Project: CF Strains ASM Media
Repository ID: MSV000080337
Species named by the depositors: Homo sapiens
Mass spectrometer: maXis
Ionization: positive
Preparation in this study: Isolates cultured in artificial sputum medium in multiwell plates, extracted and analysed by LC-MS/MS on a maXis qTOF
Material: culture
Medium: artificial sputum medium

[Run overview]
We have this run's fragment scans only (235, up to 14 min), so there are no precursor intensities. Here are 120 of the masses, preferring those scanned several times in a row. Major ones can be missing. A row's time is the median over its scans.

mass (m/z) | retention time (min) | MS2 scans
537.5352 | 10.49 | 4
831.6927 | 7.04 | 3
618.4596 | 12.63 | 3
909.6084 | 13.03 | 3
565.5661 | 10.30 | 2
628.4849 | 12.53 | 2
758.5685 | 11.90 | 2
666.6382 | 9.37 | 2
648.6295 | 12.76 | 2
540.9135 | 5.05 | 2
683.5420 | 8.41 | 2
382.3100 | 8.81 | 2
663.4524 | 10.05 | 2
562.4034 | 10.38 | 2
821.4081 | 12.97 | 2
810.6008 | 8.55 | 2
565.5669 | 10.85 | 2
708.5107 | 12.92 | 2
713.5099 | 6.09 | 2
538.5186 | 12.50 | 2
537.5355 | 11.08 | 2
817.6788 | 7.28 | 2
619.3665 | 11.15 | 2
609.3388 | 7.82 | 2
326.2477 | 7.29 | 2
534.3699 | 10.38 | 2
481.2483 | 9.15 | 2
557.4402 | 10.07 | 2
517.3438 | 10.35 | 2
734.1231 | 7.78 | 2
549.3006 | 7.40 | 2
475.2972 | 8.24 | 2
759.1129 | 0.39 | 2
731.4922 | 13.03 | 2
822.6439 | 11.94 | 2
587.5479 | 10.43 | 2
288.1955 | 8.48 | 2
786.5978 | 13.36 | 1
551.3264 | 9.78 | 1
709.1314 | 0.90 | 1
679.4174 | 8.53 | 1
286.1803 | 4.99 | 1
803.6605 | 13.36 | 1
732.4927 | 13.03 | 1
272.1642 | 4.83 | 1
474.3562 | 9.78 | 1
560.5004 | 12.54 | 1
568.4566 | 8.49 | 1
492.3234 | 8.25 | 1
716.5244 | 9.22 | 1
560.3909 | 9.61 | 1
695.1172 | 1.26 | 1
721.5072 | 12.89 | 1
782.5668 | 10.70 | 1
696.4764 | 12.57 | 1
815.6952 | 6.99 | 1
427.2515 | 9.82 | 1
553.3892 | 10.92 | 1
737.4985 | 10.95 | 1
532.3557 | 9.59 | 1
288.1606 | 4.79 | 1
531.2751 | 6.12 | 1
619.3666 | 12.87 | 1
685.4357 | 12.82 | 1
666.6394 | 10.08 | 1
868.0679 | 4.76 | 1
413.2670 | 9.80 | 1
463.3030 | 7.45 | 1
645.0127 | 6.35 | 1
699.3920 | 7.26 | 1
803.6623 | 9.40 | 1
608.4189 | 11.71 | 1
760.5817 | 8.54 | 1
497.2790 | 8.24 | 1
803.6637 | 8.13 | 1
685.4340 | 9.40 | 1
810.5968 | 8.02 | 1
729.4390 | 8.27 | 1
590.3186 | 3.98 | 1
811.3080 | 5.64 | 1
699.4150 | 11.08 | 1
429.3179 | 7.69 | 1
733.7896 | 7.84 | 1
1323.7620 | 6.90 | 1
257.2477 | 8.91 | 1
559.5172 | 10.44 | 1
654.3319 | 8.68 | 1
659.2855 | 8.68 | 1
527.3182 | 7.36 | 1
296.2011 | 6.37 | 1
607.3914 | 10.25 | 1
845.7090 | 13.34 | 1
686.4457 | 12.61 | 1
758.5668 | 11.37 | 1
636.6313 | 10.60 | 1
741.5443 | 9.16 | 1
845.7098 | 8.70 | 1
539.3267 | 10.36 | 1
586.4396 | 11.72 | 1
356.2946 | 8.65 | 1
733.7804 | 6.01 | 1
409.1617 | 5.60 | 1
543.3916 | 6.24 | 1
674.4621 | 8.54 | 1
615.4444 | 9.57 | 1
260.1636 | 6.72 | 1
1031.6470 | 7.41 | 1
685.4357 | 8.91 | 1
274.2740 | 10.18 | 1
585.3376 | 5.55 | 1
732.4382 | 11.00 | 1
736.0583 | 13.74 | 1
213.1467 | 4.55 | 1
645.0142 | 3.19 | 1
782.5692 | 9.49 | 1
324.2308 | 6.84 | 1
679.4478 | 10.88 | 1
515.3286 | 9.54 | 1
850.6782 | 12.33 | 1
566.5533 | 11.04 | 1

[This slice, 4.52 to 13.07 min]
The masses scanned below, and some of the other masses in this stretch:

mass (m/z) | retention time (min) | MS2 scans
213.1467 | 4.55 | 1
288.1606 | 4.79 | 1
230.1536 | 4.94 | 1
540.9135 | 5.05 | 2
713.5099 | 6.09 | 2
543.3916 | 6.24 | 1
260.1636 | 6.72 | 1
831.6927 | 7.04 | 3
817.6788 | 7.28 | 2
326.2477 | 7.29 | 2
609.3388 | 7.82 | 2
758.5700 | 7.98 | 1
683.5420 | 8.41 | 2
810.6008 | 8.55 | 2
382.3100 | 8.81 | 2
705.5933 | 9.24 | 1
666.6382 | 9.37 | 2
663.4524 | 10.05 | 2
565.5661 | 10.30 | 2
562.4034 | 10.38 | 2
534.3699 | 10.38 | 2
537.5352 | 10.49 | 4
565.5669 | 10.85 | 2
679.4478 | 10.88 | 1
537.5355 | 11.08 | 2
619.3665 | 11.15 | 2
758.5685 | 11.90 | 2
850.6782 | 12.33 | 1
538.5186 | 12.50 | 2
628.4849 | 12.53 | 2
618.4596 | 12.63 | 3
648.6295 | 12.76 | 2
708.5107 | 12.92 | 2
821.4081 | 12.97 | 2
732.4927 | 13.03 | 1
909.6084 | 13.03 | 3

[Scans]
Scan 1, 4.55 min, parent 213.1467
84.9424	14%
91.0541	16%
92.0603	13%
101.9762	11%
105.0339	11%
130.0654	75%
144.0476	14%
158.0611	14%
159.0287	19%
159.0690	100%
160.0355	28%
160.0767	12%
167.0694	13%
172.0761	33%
Formula: undetermined. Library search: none.

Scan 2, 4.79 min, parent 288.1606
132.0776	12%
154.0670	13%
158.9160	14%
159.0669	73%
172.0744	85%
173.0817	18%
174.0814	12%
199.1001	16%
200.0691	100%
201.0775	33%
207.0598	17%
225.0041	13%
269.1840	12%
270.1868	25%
Likely formula C17H21NO3 ([M+H]+, ion C17H22NO3+).
Peak assignments:
  200.0691 C12H10NO2+ loss of C5H12O
  172.0744 C11H10NO+

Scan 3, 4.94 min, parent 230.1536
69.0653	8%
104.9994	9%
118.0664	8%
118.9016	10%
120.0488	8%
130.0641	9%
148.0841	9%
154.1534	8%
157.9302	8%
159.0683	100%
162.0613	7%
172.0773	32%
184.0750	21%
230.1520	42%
Likely formula C15H19NO ([M+H]+, ion C15H20NO+).
Possible structures for C15H19NO [M+H]+ (probability):
  2-hexyl-1H-quinolin-4-one, CCCCCCc1cc(=O)c2ccccc2[nH]1 (in silico) 0.13
  2-(2,3-dimethylbutyl)quinoline-4-one, CC(C)C(C)Cc1cc(=O)c2ccccc2[nH]1 0.03
  not listed 0.84
Peak assignments:
  230.1520 C15H20NO+ precursor
  130.0641 C9H8N+
  118.0664 C8H8N+

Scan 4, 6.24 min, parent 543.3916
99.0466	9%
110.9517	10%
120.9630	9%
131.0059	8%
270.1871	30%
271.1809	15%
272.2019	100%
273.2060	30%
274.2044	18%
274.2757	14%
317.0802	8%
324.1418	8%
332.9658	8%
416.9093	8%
Best ion formula, uncertain: C36H51N2O2+. This scan alone may not settle the call.
Peak assignments:
  274.2757 C16H36NO2+
  272.2019 C18H26NO+
  271.1809 C17H23N2O+
  270.1871 C18H24NO+

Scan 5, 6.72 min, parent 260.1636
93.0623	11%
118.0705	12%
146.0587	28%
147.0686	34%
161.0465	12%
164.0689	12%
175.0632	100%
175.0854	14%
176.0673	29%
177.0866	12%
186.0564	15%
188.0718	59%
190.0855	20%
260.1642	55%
Likely formula C16H21NO2 ([M+H]+, ion C16H22NO2+).
Possible structures for C16H21NO2 [M+H]+ (probability):
  2-heptyl-3-hydroxy-4(1H)-Quinolone, CCCCCCCc1nc2ccccc2c(O)c1O 0.31
  not listed 0.69
Peak assignments:
  260.1642 C16H22NO2+ precursor
  190.0855 C11H12NO2+ loss of C5H10
  188.0718 C11H10NO2+ loss of C5H12
  146.0587 C9H8NO+

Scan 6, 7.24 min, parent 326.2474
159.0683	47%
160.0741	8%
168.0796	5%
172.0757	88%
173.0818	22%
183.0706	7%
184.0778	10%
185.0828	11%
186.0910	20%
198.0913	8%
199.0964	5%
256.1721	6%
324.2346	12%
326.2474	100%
Likely formula C22H31NO ([M+H]+, ion C22H32NO+).
Peak assignments:
  326.2474 C22H32NO+ precursor
  198.0913 C13H12NO+
  186.0910 C12H12NO+
  172.0757 C11H10NO+
  168.0796 C12H10N+

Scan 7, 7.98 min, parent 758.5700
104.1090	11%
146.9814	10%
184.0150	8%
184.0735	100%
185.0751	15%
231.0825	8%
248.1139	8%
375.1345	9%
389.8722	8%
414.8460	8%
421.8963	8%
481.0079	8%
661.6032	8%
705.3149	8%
Probably PC 34:2, C42H80NO8P, as [M+H]+.
Peak assignments:
  184.0735 C5H15NO4P+
  184.0150 C7H7NO3P+

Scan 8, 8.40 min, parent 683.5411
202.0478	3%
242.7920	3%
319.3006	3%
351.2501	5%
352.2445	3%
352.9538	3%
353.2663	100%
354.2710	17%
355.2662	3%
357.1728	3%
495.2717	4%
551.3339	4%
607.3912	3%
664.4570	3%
Ion formula C38H76NaO8+; adduct and structure open.

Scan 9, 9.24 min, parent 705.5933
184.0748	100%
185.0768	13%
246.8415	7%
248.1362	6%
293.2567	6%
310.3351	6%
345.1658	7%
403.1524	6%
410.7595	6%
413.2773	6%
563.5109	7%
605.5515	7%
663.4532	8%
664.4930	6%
[M+H]+ of SM 34:0;O2, C39H81N2O6P (rule-based lipid annotation). Sum composition; the individual chains are not resolved.
Peak assignments:
  413.2773 C18H42N2O6P+
  293.2567 C18H33N2O+

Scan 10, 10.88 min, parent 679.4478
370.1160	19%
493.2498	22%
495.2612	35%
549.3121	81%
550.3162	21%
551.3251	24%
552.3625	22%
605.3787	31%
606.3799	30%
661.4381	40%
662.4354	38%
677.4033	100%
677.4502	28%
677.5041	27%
Precursor loses H2O to 661.4381. Formula: undetermined. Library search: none.

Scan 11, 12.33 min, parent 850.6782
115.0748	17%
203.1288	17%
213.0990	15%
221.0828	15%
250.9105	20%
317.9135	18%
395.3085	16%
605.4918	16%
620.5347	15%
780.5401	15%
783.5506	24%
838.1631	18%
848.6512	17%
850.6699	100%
Ion formula C48H93NNaO9+; adduct and structure open. This ion alone may not settle the call.

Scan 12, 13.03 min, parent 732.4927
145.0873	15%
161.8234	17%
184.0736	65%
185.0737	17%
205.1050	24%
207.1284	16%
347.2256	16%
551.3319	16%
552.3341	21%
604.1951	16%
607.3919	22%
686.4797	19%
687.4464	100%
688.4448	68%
[M+H]+ of PC O-34:8, C42H70NO7P (rule-based lipid annotation).
Peak assignments:
  184.0736 C5H15NO4P+
  145.0873 C7H13O3+

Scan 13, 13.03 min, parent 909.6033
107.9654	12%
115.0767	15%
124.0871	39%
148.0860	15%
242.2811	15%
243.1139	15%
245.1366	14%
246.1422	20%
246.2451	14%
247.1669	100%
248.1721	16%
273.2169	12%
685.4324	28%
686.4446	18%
Small ions: 115.0767 C6H11O2+. Formula: undetermined. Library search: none.

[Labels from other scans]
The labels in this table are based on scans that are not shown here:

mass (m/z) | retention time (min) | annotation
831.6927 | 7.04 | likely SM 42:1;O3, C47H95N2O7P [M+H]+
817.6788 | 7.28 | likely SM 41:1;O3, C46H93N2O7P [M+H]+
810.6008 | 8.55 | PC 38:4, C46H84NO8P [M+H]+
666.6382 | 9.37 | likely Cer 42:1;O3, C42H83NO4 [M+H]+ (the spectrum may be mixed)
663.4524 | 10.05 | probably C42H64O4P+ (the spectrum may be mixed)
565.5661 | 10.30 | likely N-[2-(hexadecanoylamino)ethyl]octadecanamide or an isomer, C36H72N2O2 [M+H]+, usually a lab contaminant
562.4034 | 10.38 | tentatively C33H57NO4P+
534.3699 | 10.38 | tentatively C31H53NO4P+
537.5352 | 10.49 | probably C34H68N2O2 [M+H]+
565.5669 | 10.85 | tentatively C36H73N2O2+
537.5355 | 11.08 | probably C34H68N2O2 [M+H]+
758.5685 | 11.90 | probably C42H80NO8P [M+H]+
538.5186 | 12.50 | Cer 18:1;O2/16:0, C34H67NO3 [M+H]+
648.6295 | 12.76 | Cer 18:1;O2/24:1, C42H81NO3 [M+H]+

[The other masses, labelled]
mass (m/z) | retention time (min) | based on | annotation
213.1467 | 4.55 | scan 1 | unknown
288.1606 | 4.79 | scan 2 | probably C17H21NO3 [M+H]+
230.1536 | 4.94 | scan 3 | probably C15H19NO [M+H]+
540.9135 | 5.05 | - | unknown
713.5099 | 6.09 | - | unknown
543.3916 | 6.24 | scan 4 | tentatively C36H51N2O2+
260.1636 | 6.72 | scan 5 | probably C16H21NO2 [M+H]+
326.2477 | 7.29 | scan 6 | probably C22H31NO [M+H]+
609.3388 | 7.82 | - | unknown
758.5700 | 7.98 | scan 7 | likely PC 34:2, C42H80NO8P [M+H]+
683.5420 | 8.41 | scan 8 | C38H76NaO8+
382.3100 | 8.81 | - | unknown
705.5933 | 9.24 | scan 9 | SM 34:0;O2, C39H81N2O6P [M+H]+
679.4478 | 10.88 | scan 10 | unknown
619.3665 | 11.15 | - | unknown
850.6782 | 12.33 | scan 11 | probably C48H93NNaO9+
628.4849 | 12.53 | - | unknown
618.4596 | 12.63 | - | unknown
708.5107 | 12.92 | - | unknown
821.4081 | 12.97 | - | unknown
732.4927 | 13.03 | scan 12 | PC O-34:8, C42H70NO7P [M+H]+
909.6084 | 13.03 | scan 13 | unknown